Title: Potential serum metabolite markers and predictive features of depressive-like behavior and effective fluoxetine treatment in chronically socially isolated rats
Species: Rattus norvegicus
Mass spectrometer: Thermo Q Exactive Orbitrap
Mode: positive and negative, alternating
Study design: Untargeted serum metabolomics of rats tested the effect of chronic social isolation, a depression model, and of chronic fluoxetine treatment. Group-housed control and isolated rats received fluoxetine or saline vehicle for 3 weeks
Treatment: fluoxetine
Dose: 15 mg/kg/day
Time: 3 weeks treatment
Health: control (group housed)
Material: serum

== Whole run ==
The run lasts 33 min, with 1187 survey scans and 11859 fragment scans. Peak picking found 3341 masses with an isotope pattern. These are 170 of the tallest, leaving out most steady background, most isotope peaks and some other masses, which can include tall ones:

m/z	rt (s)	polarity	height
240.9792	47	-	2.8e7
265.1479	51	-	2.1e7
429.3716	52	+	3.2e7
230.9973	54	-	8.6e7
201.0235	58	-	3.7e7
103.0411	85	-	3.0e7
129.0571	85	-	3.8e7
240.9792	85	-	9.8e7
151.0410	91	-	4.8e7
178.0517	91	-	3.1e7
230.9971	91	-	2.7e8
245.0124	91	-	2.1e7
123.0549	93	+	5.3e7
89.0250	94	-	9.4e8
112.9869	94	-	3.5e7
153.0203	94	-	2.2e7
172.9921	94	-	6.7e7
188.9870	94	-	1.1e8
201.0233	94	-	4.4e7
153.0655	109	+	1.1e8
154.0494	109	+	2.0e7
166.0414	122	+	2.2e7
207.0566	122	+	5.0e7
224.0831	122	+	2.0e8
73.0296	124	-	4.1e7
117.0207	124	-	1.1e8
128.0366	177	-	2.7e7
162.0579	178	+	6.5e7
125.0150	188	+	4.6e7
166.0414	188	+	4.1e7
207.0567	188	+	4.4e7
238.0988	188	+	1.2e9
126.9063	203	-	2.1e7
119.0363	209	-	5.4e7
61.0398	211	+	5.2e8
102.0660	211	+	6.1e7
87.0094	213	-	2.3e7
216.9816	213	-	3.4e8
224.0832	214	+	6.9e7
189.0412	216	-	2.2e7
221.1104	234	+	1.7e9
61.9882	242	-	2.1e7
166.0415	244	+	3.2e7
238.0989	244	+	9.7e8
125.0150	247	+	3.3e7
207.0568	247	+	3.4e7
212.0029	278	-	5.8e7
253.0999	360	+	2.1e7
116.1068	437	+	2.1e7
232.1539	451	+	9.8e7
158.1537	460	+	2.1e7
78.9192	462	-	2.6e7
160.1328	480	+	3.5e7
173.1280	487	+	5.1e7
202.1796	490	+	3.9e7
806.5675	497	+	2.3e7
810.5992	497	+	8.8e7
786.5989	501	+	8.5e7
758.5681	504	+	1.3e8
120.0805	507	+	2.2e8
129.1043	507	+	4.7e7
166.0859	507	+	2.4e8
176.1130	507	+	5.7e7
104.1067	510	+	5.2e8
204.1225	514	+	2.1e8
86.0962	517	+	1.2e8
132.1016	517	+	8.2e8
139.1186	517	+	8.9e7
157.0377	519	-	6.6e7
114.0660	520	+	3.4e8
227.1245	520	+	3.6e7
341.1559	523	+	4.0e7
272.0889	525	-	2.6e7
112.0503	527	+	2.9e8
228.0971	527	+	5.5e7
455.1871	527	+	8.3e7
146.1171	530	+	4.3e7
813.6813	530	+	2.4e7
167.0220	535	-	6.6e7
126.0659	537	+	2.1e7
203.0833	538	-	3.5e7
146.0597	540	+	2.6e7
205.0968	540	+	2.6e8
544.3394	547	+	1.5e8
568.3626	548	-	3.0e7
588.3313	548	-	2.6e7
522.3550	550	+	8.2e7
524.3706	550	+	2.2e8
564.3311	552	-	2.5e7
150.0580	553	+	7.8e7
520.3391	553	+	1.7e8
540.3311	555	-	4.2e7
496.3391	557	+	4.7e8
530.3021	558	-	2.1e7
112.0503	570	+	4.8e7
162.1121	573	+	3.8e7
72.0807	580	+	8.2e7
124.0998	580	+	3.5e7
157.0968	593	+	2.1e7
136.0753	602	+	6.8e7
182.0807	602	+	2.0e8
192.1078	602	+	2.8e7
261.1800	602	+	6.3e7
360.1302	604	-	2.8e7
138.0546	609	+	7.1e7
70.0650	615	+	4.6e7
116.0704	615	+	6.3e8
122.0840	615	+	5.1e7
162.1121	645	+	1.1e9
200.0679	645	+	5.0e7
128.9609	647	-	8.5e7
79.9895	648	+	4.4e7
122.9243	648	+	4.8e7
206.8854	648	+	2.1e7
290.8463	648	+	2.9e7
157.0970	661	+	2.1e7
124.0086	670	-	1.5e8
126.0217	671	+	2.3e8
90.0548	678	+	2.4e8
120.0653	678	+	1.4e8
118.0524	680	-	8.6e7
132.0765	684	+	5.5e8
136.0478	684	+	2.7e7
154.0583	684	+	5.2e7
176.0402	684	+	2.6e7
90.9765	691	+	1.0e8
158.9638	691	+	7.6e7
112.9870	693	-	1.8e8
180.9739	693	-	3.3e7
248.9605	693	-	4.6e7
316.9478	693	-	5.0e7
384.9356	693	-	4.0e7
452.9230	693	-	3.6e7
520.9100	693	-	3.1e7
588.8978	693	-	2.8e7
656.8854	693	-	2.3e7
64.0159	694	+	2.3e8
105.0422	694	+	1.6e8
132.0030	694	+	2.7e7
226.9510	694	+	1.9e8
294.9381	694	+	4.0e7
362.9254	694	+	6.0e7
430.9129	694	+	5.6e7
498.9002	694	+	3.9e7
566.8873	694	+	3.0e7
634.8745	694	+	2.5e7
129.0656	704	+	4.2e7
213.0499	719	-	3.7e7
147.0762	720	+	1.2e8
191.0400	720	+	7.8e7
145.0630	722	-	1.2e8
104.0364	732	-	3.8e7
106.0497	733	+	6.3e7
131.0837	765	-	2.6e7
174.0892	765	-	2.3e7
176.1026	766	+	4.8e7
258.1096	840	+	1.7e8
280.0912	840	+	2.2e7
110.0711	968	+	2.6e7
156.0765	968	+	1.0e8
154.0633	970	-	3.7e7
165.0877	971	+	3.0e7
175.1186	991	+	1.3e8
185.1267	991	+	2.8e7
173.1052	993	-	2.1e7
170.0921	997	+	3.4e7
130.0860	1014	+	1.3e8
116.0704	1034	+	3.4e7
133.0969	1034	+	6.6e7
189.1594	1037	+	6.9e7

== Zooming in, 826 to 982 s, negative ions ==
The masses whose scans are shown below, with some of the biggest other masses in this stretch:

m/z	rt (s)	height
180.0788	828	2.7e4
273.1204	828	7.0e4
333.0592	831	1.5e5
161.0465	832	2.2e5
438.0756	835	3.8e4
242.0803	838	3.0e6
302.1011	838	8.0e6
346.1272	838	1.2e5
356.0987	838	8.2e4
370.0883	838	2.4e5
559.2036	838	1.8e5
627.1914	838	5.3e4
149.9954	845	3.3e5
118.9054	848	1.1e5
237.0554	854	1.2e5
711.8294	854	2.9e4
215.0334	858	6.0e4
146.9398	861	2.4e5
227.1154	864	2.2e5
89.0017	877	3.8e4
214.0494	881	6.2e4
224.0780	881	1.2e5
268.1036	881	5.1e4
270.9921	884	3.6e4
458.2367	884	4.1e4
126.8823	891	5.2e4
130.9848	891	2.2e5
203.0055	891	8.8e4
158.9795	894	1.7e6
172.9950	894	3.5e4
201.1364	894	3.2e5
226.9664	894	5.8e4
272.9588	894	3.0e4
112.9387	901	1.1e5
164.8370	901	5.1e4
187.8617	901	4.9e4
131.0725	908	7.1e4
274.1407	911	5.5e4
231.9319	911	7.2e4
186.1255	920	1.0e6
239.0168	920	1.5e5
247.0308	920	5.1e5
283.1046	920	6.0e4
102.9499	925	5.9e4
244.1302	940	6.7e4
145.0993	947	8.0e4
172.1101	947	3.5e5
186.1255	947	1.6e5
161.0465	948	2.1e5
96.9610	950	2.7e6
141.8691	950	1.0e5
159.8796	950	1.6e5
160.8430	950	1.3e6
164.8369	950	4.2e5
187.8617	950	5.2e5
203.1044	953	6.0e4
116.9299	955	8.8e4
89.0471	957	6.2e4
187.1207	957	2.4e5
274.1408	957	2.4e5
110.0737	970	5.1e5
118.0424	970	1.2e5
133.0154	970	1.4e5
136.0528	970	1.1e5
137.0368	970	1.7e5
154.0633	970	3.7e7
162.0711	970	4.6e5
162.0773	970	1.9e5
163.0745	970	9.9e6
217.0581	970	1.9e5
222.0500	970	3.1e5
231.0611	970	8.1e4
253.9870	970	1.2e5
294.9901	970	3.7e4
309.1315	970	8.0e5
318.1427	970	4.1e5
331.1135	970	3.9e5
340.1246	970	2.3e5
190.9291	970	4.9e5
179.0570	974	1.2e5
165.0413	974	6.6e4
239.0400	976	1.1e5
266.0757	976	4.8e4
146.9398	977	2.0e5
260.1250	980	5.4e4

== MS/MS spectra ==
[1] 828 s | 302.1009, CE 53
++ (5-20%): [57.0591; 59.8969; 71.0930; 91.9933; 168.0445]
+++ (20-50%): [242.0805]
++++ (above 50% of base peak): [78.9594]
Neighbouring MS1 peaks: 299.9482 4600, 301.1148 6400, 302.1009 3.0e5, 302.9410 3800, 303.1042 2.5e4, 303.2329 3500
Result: Tentatively Glycero-3-phosphocholine, C[N+](C)(C)CCOP(=O)([O-])OCC(O)CO (C8H20NO6P, [M+HCOO]-).
Chance of each structure:
- 64% Glycero-3-phosphocholine, C[N+](C)(C)CCOP(=O)([O-])OCC(O)CO as [M+HCOO]-
- 4% CN(C)CCOP(=O)(O)OCC(O)CO as [M+CH3COO]-
- 3% beta-glycerylphosphocholine, C[N+](C)(C)CCOP(=O)([O-])OC(CO)CO as [M+HCOO]-
- 29% other
Annotated peaks:
- 242.0805 C7H17NO6P- (loss of C2H4O2)
- 168.0445 C4H11NO4P- (loss of C5H10O4)
- 78.9594 O3P-

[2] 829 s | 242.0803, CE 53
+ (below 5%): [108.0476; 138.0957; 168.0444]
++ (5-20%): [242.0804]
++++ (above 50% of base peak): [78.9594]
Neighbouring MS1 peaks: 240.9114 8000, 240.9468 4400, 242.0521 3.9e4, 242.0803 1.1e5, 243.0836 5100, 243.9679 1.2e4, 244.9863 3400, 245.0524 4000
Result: Elutes with scan 1, whose fragments include this mass, so it may be a piece broken off in the ion source. Going by this scan only: Ion C7H17NO6P-, likely [M-H]- of C7H18NO6P; structure open. This scan alone may not settle the call.
Annotated peaks:
- 242.0804 C7H17NO6P- (precursor)
- 168.0444 C4H11NO4P- (loss of C3H6O2)
- 78.9594 O3P- (loss of C7H17NO3)

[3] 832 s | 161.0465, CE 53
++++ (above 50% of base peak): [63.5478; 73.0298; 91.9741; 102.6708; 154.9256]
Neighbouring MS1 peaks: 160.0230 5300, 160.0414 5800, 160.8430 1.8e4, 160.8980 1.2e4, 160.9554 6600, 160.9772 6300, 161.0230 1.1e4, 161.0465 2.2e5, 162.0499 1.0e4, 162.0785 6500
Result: Ion formula probably C7H5N4O-. Another ion of the same compound would help confirm this. Some main peaks are unassigned, so the spectrum may be mixed.

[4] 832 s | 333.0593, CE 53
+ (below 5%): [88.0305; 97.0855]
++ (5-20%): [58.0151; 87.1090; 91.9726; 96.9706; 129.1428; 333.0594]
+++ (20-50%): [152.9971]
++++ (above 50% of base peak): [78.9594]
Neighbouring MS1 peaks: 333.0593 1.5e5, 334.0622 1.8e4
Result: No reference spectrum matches. Tentative formulas, best first: C10H14N4O7P-, score 0.23. Neutral losses: C6H12O6 to 152.9971.

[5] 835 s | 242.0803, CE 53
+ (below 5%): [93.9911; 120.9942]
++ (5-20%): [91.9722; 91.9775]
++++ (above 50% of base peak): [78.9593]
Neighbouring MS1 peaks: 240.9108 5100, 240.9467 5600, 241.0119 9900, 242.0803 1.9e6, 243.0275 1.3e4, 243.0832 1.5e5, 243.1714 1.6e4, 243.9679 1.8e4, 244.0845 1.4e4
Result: Elutes with scan 1, which has this ion among its fragments, so it may be a piece broken off in the ion source. From this scan alone: Ion C7H17NO6P-, likely [M-H]- of C7H18NO6P; structure open.
Annotated peaks:
- 78.9593 O3P- (loss of C7H17NO3)

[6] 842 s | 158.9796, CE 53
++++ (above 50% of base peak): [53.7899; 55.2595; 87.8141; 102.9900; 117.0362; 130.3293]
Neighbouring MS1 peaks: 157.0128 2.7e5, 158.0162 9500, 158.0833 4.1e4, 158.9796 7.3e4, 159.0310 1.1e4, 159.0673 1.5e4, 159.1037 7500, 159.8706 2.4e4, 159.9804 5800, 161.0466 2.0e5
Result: Reads as inorganic or metal-containing ion. This scan alone may not settle the call.

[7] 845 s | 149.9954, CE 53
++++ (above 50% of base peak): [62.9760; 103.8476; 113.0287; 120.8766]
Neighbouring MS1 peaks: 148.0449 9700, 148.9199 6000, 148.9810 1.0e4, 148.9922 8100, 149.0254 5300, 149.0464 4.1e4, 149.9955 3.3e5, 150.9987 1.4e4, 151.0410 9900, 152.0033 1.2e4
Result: Reads as inorganic or metal-containing ion.

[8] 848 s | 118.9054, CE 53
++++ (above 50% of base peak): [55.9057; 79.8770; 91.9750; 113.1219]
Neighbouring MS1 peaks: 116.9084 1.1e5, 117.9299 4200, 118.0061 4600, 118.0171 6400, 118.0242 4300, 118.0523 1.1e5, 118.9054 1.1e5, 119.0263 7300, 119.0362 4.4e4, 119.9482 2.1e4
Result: Reads as inorganic or metal-containing ion.

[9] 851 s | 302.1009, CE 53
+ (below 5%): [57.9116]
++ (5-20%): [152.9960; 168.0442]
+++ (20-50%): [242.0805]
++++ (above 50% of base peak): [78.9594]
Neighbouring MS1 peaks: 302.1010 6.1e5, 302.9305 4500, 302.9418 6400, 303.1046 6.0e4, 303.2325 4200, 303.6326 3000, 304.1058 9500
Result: Ion formula C9H21NO8P-; adduct and structure open. Likely class: Organic phosphoric acids and derivatives.
Chance of each structure:
- 28% Glycero-3-phosphocholine, C[N+](C)(C)CCOP(=O)([O-])OCC(O)CO as [M+HCOO]-
- 9% CN(C)CCOP(=O)(O)OCC(O)CO as [M+CH3COO]-
- 5% beta-glycerylphosphocholine, C[N+](C)(C)CCOP(=O)([O-])OC(CO)CO as [M+HCOO]-
- 58% other
Annotated peaks:
- 242.0805 C7H17NO6P- (loss of C2H4O2)
- 168.0442 C4H11NO4P- (loss of C5H10O4)
- 152.9960 C3H6O5P- (loss of C6H15NO3)
- 78.9594 O3P-

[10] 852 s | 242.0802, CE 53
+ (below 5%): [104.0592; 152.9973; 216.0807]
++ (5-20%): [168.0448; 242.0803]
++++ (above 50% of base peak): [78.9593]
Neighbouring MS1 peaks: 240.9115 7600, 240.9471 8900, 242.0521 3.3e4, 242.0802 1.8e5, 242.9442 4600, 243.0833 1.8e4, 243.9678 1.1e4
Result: This mass peaks at the same time as that of scan 1, whose fragments include this mass, so it may be a piece formed before the scan. From this scan alone: Ion C7H17NO6P-, likely [M-H]- of C7H18NO6P; structure open.
Annotated peaks:
- 242.0803 C7H17NO6P- (precursor)
- 78.9593 O3P- (loss of C7H17NO3)

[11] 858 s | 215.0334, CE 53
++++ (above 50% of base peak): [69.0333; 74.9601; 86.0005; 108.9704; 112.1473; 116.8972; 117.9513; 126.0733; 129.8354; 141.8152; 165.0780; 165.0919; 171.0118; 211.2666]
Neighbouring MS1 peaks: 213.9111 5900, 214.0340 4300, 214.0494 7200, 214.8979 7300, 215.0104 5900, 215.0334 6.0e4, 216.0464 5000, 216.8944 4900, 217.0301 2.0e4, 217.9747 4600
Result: Ion formula probably C7H8ClN4O2-. Another ion of the same compound would help confirm this. Some main peaks are unassigned, so the spectrum may be mixed.

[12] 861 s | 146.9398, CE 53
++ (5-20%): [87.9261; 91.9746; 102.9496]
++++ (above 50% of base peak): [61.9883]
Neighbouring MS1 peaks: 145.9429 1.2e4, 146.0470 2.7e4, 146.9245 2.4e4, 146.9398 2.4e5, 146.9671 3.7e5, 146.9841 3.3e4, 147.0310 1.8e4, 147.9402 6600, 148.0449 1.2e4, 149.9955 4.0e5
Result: Reads as inorganic or metal-containing ion. This scan alone may not settle the call. The spectrum may be mixed.

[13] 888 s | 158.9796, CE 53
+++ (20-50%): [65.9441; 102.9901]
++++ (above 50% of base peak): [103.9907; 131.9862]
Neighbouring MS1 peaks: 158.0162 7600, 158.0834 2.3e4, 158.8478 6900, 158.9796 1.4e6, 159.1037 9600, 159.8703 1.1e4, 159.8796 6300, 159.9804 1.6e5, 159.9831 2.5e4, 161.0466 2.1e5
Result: Reads as inorganic or metal-containing ion. This scan alone may not settle the call.

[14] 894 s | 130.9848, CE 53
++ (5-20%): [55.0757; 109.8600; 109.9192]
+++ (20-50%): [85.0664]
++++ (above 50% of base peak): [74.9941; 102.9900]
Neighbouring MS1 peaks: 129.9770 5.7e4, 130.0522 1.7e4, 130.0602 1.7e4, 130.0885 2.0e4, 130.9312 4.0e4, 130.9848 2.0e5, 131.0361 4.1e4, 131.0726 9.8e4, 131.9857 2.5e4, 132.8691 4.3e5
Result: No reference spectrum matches. No formula scored well. Neutral losses: CO to 102.9900.

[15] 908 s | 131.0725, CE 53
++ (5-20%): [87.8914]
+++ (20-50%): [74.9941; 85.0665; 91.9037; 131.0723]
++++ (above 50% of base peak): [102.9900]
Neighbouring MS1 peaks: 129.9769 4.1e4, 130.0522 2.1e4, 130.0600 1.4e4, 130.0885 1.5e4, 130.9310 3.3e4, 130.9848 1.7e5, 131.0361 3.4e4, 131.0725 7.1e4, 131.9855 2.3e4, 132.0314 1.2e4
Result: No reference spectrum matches. No formula scored well. Neutral losses: CH2O2 to 85.0665. The spectrum may be mixed.

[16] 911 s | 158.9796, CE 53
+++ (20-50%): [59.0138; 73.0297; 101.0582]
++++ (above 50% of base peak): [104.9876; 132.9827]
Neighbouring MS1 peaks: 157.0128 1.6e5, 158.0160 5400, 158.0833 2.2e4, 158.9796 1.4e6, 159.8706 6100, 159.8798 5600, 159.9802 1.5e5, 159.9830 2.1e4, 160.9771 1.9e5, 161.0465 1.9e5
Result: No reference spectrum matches. No formula scored well.

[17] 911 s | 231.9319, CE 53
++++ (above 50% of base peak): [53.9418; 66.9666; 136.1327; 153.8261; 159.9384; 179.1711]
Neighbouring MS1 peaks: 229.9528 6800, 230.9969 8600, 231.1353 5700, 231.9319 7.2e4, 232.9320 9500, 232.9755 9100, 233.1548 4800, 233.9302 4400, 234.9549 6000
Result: Reads as inorganic or metal-containing ion.

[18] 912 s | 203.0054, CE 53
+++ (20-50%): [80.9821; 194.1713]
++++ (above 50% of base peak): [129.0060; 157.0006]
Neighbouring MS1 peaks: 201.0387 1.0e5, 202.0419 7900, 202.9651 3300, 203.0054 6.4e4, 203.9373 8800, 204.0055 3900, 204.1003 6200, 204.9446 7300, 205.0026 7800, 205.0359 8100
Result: Ion formula probably C4H3N4O6-.

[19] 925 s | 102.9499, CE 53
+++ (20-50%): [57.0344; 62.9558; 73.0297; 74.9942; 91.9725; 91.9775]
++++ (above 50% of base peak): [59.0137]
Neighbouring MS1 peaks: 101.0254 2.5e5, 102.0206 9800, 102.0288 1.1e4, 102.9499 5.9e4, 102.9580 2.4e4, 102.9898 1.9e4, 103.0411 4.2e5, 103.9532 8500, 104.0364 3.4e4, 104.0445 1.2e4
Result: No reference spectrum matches. No formula scored well. The spectrum may be mixed.

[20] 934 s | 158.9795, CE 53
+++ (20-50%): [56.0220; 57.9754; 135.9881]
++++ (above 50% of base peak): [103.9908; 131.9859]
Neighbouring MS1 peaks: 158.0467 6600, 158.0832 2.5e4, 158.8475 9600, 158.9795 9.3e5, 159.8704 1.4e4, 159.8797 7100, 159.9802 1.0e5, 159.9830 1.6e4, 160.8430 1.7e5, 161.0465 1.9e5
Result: Reads as inorganic or metal-containing ion.

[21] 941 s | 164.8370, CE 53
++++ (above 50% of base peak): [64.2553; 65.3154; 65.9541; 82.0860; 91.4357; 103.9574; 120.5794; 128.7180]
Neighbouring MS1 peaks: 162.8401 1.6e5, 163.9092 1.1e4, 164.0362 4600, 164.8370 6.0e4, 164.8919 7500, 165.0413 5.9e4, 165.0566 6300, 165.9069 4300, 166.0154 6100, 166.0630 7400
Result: Reads as inorganic or metal-containing ion. This scan alone may not settle the call. The spectrum may be mixed.

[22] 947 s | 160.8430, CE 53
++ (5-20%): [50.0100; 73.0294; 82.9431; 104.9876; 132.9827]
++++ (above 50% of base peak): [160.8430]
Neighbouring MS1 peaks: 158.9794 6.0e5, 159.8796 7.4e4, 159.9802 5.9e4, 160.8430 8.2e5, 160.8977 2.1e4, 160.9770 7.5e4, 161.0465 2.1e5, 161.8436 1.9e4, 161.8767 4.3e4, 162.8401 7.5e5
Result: Reads as inorganic or metal-containing ion.

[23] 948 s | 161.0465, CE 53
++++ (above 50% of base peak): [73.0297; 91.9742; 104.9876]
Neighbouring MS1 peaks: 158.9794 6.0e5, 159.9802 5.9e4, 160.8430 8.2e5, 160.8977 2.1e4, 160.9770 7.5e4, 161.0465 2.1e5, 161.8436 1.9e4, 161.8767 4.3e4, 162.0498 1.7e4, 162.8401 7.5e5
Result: Ion formula probably C7H5N4O-. Another ion of the same compound would help confirm this. The spectrum may be mixed.

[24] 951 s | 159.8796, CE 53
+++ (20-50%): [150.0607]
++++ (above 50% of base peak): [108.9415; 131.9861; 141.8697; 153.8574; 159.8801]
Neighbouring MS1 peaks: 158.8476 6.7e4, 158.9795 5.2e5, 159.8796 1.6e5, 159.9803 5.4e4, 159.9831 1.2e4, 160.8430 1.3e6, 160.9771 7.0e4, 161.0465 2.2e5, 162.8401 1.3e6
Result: Reads as inorganic or metal-containing ion.

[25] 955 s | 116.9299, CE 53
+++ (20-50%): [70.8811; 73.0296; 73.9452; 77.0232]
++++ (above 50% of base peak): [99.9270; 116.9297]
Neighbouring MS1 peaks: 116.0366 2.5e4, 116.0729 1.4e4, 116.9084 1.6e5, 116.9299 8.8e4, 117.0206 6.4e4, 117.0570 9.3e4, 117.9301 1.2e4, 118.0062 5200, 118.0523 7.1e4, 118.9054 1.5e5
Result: Reads as inorganic or metal-containing ion. The spectrum may be mixed.

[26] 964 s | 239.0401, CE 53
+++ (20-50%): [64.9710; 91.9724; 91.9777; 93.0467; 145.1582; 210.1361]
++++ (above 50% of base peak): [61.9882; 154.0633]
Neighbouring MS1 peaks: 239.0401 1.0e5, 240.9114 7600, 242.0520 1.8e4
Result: Ion formula probably C7H12N4NaS2-. Another ion of the same compound would help confirm this. Some main peaks are unassigned, so the spectrum may be mixed.

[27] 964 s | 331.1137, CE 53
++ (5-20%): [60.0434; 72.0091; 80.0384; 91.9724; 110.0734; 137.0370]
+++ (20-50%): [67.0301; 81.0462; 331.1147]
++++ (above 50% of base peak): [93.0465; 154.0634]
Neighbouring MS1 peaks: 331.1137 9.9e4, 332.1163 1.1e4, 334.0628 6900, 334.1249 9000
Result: Ion formula probably C12H16N6NaO4-. Another ion of the same compound would help confirm this.
Annotated peaks:
- 331.1147 C12H16N6NaO4- (precursor)
- 110.0734 C5H8N3-
- 93.0465 C5H5N2-
- 81.0462 C4H5N2-
- 80.0384 C4H4N2-•
- 72.0091 C2H2NO2-
- 67.0301 C3H3N2-

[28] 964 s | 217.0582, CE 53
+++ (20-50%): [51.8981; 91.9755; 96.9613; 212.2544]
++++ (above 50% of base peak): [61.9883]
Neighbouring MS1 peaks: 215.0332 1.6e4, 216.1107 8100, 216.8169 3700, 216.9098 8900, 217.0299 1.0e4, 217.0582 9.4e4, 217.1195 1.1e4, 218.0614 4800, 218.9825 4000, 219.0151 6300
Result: Ion formula probably C7H13N4S2-. This scan alone may not settle the call. Some main peaks are unassigned, so the spectrum may be mixed.

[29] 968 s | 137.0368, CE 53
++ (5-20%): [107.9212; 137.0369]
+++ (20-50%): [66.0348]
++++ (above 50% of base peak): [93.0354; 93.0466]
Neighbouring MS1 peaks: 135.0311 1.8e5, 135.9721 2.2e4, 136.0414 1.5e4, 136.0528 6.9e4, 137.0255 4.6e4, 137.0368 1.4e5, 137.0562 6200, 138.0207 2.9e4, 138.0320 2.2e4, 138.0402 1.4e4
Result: Ion formula probably C6H5N2O2-.
Annotated peaks:
- 137.0369 C6H5N2O2- (precursor)
- 93.0466 C5H5N2- (loss of CO2)
- 66.0348 C4H4N- (loss of C2HNO2)

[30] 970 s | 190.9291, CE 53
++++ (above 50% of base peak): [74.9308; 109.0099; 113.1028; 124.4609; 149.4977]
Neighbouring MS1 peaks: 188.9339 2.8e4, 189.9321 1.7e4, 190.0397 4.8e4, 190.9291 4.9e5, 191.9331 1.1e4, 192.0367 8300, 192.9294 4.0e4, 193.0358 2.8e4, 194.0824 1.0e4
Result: Reads as inorganic or metal-containing ion. This scan alone may not settle the call.

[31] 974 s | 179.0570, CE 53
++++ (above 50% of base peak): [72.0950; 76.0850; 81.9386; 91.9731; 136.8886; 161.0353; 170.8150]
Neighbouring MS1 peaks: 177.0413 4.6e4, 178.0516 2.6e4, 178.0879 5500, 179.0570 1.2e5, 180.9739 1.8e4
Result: Ion formula probably C7H7N4O2-. This scan alone may not settle the call. Some main peaks are unassigned, so the spectrum may be mixed.

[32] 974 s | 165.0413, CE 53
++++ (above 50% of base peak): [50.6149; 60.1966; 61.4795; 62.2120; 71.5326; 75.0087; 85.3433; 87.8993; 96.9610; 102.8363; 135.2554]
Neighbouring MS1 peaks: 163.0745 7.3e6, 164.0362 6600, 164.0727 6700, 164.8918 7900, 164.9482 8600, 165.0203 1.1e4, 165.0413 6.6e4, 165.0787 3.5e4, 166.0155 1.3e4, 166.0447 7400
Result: Ion formula probably C6H5N4O2-. Some main peaks are unassigned, so the spectrum may be mixed. The spectrum may be mixed.

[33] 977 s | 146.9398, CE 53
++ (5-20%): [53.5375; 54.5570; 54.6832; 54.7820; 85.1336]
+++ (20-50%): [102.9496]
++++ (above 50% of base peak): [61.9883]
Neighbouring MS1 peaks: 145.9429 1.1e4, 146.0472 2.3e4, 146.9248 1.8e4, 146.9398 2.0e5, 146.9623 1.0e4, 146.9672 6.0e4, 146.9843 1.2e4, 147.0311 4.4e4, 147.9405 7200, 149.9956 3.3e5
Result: Reads as inorganic or metal-containing ion. This scan alone may not settle the call.

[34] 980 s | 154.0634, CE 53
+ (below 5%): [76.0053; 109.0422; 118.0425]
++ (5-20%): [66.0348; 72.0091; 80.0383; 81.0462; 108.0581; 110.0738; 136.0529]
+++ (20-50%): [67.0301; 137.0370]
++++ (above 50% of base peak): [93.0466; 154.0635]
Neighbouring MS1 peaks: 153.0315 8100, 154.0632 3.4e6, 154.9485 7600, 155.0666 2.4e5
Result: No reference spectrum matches. No formula scored well. Neutral losses: NH3 to 137.0370, CO2 to 110.0738.

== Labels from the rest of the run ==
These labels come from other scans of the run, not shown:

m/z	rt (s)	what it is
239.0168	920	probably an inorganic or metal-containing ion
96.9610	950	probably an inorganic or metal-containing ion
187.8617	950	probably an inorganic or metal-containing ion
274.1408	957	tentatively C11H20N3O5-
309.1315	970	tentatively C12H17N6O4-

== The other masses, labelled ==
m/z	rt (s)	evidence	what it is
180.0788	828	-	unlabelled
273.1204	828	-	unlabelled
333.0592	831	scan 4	unlabelled
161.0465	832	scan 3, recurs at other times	tentatively C7H5N4O- (the spectrum may be mixed) (perhaps background, or a peak's tail)
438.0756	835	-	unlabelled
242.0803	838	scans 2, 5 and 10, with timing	C7H17NO6P-, probably an in-source fragment of the molecule that gives 302.1011 (tentatively Glycero-3-phosphocholine)
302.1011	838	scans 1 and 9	tentatively Glycero-3-phosphocholine, C8H20NO6P [M+HCOO]-
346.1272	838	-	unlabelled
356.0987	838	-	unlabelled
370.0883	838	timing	probably [M+HCOO+HCOONa]- of the molecule that gives 302.1011 (tentatively Glycero-3-phosphocholine)
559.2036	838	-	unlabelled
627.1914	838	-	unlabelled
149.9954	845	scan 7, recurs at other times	probably an inorganic or metal-containing ion (perhaps background, or a peak's tail)
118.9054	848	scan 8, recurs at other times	probably an inorganic or metal-containing ion (perhaps background, or a peak's tail)
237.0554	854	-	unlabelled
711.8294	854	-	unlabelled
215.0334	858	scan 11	tentatively C7H8ClN4O2- (the spectrum may be mixed)
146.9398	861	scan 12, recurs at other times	probably an inorganic or metal-containing ion (perhaps background, or a peak's tail)
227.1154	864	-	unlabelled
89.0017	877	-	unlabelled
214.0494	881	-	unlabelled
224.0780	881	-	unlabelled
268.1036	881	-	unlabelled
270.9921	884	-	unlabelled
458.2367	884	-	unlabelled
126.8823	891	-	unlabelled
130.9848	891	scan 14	unlabelled
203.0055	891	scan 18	tentatively C4H3N4O6-
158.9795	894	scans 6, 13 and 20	probably an inorganic or metal-containing ion
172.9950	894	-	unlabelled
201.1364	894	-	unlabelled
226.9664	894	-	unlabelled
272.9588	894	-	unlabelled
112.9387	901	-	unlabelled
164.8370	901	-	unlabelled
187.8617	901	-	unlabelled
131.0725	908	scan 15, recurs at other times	unlabelled (perhaps background, or a peak's tail)
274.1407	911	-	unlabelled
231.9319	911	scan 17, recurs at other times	probably an inorganic or metal-containing ion (perhaps background, or a peak's tail)
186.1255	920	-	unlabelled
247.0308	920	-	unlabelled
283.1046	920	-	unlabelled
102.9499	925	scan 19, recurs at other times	unlabelled (perhaps background, or a peak's tail)
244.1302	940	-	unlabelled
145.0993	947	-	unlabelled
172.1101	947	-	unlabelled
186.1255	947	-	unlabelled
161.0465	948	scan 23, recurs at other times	tentatively C7H5N4O- (the spectrum may be mixed) (perhaps background, or a peak's tail)
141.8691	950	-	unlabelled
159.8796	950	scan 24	probably an inorganic or metal-containing ion
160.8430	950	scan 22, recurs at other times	probably an inorganic or metal-containing ion (perhaps background, or a peak's tail)
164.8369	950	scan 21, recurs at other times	probably an inorganic or metal-containing ion (perhaps background, or a peak's tail)
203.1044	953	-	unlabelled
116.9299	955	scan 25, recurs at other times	probably an inorganic or metal-containing ion (perhaps background, or a peak's tail)
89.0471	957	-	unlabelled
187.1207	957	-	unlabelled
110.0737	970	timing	probably an in-source fragment of the molecule that gives 331.1135 (tentatively C12H16N6NaO4-)
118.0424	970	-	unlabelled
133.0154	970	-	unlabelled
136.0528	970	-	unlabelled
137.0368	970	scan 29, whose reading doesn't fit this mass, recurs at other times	unlabelled (perhaps background, or a peak's tail)
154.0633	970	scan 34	unlabelled
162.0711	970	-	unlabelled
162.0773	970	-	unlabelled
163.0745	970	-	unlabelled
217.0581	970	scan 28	tentatively C7H13N4S2- (the spectrum may be mixed)
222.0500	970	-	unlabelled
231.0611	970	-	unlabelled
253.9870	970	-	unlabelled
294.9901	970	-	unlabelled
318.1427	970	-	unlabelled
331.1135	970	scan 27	tentatively C12H16N6NaO4-
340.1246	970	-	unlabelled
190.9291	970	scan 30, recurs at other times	probably an inorganic or metal-containing ion (perhaps background, or a peak's tail)
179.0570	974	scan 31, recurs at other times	tentatively C7H7N4O2- (the spectrum may be mixed) (perhaps background, or a peak's tail)
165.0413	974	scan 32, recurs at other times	tentatively C6H5N4O2- (the spectrum may be mixed) (perhaps background, or a peak's tail)
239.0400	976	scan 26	tentatively C7H12N4NaS2- (the spectrum may be mixed)
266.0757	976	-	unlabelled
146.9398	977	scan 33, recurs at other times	probably an inorganic or metal-containing ion (perhaps background, or a peak's tail)
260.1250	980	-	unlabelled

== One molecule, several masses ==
- At 838 s, 3 masses probably come from one molecule, tentatively Glycero-3-phosphocholine (C8H20NO6P): 302.1011 [M+HCOO]-, 370.0883 [M+HCOO+HCOONa]- and 242.0803 fragment.